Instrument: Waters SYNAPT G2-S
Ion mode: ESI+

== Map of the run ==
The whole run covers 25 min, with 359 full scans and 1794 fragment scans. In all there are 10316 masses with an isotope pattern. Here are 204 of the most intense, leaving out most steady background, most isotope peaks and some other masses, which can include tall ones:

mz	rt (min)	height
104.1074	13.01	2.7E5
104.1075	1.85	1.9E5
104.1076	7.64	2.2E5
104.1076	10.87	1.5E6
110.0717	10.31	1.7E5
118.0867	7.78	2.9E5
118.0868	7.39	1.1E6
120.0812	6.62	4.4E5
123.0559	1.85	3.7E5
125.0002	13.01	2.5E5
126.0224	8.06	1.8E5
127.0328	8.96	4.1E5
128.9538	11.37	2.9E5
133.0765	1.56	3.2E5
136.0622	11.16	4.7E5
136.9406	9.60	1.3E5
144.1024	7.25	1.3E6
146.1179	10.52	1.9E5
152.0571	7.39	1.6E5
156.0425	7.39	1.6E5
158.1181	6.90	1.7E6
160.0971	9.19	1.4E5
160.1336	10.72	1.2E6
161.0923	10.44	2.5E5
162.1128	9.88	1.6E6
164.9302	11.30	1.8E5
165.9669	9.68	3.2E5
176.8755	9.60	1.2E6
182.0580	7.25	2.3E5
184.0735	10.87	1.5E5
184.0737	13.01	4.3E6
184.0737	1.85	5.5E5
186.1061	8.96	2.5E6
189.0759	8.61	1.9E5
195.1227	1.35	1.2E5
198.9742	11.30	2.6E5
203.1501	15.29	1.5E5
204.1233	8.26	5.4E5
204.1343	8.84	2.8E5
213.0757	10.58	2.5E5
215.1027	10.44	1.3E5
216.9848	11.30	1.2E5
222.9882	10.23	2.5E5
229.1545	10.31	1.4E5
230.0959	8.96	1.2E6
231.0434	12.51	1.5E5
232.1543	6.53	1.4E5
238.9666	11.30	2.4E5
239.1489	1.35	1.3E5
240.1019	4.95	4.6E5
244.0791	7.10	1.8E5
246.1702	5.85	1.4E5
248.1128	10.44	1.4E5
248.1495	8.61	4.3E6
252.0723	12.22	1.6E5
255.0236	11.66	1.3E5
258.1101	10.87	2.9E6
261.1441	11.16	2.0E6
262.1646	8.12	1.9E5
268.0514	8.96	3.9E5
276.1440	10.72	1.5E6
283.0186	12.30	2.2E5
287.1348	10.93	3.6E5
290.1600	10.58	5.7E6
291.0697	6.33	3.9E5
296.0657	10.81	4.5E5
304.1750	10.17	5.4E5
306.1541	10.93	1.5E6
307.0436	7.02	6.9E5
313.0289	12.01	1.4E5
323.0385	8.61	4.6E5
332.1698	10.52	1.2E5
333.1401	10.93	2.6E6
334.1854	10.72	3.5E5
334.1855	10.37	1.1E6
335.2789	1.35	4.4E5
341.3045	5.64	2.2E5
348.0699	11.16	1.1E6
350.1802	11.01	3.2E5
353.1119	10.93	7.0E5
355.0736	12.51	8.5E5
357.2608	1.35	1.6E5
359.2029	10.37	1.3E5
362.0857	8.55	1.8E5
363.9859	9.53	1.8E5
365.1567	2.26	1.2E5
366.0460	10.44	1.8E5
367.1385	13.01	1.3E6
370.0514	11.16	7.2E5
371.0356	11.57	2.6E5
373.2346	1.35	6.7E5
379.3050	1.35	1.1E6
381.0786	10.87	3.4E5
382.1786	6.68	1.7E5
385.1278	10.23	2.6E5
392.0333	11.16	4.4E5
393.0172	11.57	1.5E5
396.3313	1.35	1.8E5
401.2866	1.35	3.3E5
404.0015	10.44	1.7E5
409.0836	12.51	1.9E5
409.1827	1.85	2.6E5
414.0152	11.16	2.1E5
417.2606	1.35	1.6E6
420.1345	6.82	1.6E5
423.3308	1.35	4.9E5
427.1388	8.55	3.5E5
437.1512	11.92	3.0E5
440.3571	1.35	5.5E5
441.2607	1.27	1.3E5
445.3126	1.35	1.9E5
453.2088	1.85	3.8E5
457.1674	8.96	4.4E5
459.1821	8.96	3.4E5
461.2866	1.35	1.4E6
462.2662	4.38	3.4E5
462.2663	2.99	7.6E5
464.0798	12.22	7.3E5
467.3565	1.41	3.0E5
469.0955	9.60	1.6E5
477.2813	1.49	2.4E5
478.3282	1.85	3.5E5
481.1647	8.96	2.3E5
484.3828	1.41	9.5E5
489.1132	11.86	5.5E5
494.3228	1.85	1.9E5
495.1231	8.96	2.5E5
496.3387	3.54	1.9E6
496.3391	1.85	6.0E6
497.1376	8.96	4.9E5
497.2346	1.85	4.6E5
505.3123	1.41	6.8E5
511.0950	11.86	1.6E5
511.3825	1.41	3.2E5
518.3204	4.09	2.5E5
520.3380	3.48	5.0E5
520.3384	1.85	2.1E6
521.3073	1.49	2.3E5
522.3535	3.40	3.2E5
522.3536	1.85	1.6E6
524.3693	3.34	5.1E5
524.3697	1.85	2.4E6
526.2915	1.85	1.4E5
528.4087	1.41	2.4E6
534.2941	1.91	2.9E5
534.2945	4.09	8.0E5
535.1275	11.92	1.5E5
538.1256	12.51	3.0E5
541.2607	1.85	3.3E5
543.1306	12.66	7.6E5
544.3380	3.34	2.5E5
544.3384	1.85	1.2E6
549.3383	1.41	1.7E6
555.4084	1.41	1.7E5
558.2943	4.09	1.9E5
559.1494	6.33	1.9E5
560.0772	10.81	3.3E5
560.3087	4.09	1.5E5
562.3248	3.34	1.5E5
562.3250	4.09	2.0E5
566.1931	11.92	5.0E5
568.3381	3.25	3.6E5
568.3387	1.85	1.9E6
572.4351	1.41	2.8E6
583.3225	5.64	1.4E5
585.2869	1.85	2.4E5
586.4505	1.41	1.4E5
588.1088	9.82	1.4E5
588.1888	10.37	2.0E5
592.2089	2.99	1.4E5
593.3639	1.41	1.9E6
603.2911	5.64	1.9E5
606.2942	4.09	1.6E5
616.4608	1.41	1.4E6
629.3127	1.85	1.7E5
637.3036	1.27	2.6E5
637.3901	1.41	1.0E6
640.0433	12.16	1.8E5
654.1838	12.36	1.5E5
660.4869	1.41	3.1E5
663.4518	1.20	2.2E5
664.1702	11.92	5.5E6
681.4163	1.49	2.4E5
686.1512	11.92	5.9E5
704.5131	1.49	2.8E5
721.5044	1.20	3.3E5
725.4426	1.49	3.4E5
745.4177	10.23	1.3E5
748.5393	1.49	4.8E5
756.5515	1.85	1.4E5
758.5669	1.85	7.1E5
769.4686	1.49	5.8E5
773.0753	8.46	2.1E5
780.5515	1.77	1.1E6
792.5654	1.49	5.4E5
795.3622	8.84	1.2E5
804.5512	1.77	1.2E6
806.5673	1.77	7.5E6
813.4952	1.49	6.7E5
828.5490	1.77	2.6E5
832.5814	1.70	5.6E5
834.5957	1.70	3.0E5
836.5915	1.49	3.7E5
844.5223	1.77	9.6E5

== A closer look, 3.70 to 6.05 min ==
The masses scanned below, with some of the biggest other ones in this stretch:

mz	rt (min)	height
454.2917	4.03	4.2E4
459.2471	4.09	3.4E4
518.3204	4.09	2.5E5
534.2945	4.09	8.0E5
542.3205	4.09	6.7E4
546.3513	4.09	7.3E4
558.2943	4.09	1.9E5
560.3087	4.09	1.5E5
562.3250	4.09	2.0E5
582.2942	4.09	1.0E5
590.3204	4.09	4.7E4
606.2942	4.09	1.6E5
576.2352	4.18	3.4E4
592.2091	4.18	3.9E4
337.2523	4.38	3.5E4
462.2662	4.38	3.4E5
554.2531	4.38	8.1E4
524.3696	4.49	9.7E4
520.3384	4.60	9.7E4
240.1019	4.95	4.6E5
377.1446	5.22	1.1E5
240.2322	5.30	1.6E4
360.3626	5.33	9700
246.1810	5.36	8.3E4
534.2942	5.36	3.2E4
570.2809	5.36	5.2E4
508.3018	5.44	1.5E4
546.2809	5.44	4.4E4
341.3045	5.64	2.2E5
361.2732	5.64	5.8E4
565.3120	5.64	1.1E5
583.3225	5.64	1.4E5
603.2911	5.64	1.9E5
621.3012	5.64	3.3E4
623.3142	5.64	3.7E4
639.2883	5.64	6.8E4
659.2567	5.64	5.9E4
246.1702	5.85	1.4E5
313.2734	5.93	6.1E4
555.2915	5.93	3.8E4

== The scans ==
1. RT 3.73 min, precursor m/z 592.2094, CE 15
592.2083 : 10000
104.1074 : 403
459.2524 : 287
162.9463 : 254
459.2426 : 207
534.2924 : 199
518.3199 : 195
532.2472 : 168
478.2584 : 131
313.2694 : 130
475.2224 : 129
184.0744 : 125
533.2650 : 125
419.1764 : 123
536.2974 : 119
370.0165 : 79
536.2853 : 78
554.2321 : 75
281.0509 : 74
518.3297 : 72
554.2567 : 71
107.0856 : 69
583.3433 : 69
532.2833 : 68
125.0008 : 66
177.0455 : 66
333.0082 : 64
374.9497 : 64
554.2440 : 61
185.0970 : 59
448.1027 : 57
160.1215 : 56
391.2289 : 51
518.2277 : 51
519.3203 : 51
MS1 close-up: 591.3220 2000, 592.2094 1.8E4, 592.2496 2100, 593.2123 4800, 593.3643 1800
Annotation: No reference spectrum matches. No formula scored well. Fragments with one fitting formula: 107.0856 C8H11+, 104.1074 C5H14NO+. Commonly read as 104.1074 (choline), though other structures fit.

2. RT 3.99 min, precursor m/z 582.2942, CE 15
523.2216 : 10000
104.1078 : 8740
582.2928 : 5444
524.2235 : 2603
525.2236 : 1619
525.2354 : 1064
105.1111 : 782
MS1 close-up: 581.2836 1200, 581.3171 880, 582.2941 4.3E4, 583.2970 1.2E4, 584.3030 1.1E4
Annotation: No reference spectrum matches. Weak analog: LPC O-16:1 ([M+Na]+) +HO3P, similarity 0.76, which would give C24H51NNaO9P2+. No formula scored well. Fragments with one fitting formula: 104.1078 C5H14NO+. Commonly read as 104.1078 (choline), though other structures fit.

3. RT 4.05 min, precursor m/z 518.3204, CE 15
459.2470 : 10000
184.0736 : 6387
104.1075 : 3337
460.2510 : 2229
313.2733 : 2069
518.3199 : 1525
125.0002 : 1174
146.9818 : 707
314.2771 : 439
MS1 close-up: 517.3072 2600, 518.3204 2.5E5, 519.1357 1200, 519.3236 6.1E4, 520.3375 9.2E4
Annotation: Ion formula C24H50NNaO7P+; adduct and structure open. Class: Glycerophospholipids.
Annotated peaks: 104.1075 = C5H14NO+ | 146.9818 = C2H5NaO4P+ | 313.2733 = C19H37O3+ | 518.3199 = C24H50NNaO7P+ (precursor)

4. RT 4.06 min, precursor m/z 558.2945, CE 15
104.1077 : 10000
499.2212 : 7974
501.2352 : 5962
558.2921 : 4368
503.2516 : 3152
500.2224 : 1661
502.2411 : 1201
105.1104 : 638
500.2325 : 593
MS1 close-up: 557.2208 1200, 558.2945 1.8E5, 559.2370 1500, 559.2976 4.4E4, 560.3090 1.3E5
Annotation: Tentative composition C26H50KNO7P+. Another ion of the same compound would help confirm this.

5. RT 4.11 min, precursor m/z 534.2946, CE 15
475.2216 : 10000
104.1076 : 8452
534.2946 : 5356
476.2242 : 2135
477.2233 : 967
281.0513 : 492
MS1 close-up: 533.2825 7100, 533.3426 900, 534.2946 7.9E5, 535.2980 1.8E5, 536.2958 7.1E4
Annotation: Likely the lipid LPC 16:0 (C24H50NO7P, [M+K]+).
Annotated peaks: 104.1076 = C5H14NO+ | 475.2216 = C21H41KO7P+ | 534.2946 = C24H50KNO7P+ (precursor)

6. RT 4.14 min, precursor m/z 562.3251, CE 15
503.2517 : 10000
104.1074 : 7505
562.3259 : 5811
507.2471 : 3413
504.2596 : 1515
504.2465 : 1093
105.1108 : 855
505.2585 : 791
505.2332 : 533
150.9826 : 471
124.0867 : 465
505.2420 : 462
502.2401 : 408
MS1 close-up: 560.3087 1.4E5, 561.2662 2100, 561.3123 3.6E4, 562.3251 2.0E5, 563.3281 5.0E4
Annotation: Tentative composition C26H54KNO7P+. This scan alone may not settle the call.

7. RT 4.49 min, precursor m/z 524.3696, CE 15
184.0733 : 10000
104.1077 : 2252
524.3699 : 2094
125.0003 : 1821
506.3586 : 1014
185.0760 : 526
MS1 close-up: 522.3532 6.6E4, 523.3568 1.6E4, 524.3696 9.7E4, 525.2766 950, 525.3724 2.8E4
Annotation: lysophosphatidylcholine; LPC 18:0; C26H54NO7P; [M+H]+.
Annotated peaks: 104.1077 = C5H14NO+ | 125.0003 = C2H6O4P+ | 184.0733 = C5H15NO4P+ | 524.3699 = C26H55NO7P+ (precursor)

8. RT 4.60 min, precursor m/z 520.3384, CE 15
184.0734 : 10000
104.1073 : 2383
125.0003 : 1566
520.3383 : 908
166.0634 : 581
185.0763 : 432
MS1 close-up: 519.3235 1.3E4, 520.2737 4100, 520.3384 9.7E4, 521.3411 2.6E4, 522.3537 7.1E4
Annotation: Level 3: LPC 18:2 | C26H50NO7P | [M+H]+.
Annotated peaks: 104.1073 = C5H14NO+ | 125.0003 = C2H6O4P+ | 166.0634 = C5H13NO3P+ | 184.0734 = C5H15NO4P+ | 520.3383 = C26H51NO7P+ (precursor)

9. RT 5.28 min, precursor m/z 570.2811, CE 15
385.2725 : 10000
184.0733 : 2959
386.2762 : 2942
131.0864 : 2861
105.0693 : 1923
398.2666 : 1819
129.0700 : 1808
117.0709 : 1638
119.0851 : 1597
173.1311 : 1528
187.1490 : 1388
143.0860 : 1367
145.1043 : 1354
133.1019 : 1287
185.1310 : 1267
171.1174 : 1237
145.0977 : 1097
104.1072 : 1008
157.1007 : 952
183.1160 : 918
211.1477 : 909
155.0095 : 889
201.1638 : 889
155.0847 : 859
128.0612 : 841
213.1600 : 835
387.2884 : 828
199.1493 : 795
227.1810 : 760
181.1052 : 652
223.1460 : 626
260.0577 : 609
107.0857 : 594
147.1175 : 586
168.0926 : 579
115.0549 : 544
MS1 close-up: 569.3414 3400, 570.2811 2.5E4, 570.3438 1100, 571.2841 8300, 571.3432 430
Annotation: Ion formula C28H45NO9P+; adduct and structure open.

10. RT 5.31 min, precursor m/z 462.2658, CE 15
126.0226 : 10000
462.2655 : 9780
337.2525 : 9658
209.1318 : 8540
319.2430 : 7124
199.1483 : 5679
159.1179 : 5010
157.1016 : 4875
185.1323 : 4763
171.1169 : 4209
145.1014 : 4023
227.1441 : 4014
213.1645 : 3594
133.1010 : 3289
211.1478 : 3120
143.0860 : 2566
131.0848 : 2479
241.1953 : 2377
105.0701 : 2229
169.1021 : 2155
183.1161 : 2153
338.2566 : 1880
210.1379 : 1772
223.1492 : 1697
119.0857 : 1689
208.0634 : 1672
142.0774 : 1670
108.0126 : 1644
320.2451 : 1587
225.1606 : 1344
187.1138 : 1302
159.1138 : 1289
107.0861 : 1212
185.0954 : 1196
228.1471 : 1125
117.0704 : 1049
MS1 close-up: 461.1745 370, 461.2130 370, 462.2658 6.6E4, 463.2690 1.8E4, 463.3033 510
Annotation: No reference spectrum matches. No formula scored well. Fragments with one fitting formula: 171.1169 C13H15+, 169.1021 C13H13+, 159.1179 C12H15+, 157.1016 C12H13+, 145.1014 C11H13+, 143.0860 C11H11+, 133.1010 C10H13+, 119.0857 C9H11+, 117.0704 C9H9+, 107.0861 C8H11+, 105.0701 C8H9+.

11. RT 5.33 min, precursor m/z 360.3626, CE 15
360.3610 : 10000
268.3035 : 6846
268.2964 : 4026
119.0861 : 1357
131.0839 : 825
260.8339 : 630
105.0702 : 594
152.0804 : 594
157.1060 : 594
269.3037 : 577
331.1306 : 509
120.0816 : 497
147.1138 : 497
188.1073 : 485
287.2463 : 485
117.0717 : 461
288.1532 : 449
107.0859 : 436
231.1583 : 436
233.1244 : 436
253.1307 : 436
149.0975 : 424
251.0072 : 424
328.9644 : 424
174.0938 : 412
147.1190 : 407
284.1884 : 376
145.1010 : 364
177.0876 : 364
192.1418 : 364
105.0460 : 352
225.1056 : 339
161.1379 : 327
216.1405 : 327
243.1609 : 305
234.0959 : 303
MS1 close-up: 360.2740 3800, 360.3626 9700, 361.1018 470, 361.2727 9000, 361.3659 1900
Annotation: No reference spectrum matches. No formula scored well. Fragments with one fitting formula: 145.1010 C11H13+, 120.0816 C8H10N+, 119.0861 C9H11+, 107.0859 C8H11+, 105.0702 C8H9+.

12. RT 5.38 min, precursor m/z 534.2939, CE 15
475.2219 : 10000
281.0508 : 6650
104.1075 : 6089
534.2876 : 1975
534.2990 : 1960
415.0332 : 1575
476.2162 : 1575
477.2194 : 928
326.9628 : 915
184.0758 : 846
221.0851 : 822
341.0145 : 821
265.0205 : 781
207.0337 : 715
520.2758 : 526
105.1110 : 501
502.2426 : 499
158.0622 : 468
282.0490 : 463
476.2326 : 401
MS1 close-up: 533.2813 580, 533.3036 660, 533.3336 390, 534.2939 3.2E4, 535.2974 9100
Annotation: Likely the lipid LPC 16:0 (C24H50NO7P, [M+K]+).
Annotated peaks: 104.1075 = C5H14NO+ | 184.0758 = C12H10NO+ | 475.2219 = C21H41KO7P+ | 534.2990 = C24H50KNO7P+ (precursor)

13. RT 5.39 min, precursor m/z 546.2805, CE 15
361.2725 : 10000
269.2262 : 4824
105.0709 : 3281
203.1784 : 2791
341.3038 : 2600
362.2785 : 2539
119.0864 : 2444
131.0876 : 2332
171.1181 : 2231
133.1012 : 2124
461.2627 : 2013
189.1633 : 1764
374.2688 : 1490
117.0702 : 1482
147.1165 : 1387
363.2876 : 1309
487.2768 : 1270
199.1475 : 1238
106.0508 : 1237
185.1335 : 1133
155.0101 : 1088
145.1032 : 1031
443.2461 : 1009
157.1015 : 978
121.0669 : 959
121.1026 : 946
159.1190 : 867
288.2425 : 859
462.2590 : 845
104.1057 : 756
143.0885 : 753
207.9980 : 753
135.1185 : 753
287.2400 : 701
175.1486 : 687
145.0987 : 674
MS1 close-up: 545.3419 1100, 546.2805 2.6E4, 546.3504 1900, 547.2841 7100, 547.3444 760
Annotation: Tentative composition C26H45NO9P+. The call may need more than this one scan.

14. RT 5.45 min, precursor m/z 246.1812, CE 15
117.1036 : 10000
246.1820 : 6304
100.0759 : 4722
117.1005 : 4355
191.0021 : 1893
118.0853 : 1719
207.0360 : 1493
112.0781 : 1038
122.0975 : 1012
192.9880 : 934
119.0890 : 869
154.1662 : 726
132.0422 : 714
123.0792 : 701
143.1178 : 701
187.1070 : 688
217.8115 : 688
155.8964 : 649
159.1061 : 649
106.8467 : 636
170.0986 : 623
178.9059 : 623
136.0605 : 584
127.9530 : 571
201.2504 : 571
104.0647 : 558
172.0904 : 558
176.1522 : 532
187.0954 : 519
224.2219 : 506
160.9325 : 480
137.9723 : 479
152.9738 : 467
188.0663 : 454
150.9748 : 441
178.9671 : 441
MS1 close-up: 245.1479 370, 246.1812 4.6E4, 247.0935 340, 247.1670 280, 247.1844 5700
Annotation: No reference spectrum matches. No formula scored well. Fragments with one fitting formula: 100.0759 C5H10NO+.

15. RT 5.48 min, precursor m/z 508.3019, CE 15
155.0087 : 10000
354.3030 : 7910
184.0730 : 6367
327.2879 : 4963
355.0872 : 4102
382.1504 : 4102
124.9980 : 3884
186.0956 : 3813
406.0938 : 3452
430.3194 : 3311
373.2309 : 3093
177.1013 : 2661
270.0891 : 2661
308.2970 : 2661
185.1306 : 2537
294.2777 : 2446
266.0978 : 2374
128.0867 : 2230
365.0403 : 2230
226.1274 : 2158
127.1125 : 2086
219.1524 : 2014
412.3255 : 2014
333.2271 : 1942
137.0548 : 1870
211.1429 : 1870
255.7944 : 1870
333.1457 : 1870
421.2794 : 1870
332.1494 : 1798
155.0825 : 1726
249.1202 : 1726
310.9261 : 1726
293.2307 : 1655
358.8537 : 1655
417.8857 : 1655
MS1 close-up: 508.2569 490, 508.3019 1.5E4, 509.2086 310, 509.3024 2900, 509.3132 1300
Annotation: Tentative composition C24H47NO8P+.

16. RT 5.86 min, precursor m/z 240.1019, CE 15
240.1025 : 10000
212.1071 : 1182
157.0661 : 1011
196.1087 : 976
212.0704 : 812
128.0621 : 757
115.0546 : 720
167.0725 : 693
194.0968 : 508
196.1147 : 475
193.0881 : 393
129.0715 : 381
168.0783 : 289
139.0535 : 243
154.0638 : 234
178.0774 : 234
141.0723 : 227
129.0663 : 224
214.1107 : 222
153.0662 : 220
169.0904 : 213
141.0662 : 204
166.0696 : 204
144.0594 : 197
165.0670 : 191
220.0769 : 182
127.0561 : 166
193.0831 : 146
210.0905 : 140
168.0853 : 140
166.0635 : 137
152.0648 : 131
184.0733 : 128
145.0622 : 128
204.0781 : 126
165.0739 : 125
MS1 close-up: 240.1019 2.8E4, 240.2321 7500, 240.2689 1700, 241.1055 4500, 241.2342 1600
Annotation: Reads as calcium adduct ion (CaC9H18N3O2+).

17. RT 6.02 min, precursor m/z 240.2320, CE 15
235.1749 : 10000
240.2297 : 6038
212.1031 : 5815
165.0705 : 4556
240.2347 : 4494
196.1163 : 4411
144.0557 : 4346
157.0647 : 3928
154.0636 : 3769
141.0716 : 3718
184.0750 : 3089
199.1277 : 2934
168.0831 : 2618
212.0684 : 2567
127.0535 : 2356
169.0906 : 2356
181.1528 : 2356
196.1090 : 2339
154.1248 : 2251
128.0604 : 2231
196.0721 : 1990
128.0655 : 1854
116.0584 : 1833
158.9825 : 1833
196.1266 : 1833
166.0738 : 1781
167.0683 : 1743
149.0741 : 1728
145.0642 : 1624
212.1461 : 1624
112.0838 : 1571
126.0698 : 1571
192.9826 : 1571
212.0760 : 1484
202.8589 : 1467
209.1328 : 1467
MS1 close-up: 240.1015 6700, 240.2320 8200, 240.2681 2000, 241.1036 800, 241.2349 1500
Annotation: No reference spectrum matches. No formula scored well. The spectrum may be mixed.

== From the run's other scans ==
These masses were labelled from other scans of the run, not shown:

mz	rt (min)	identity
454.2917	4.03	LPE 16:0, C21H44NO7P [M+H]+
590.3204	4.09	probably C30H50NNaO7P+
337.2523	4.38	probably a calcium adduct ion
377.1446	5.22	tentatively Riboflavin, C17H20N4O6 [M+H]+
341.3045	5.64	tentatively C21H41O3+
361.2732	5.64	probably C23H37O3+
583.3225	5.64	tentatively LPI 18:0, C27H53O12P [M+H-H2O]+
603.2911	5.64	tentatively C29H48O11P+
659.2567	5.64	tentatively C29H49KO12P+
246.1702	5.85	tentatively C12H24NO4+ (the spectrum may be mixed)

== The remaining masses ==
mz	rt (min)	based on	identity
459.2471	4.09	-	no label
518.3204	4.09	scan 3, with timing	probably [M+Na]+ of the molecule that gives 534.2945 (likely LPC 16:0)
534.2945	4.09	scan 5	likely LPC 16:0, C24H50NO7P [M+K]+
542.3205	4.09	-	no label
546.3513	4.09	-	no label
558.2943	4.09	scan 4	tentatively C26H50KNO7P+
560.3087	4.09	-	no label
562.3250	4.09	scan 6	tentatively C26H54KNO7P+
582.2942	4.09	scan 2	no label
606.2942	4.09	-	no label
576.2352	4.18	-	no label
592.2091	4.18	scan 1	no label
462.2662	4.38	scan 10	no label
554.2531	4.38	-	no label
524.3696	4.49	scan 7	LPC 18:0, C26H54NO7P [M+H]+
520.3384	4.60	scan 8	LPC 18:2, C26H50NO7P [M+H]+
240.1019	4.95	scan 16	probably a calcium adduct ion
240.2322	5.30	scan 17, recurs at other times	no label (perhaps background, or a peak's tail)
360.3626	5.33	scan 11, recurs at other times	no label (perhaps background, or a peak's tail)
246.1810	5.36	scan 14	no label
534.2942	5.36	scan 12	likely LPC 16:0, C24H50NO7P [M+K]+
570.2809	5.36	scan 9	probably C28H45NO9P+
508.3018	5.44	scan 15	tentatively C24H47NO8P+
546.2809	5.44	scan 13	tentatively C26H45NO9P+
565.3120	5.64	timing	probably [M+H-2H2O]+ of the molecule that gives 583.3225 (tentatively LPI 18:0)
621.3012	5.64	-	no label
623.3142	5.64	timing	probably [M+Na]+ of the molecule that gives 583.3225 (tentatively LPI 18:0)
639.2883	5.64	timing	probably [M+K]+ of the molecule that gives 583.3225 (tentatively LPI 18:0)
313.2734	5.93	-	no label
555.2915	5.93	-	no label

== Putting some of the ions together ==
- At 4.09 min, 2 masses probably come from one molecule, likely LPC 16:0 (C24H50NO7P): 534.2945 [M+K]+ and 518.3204 [M+Na]+.
- At 5.64 min, 4 masses probably come from one molecule, tentatively LPI 18:0 (C27H53O12P): 583.3225 [M+H-H2O]+, 623.3142 [M+Na]+, 639.2883 [M+K]+ and 565.3120 [M+H-2H2O]+.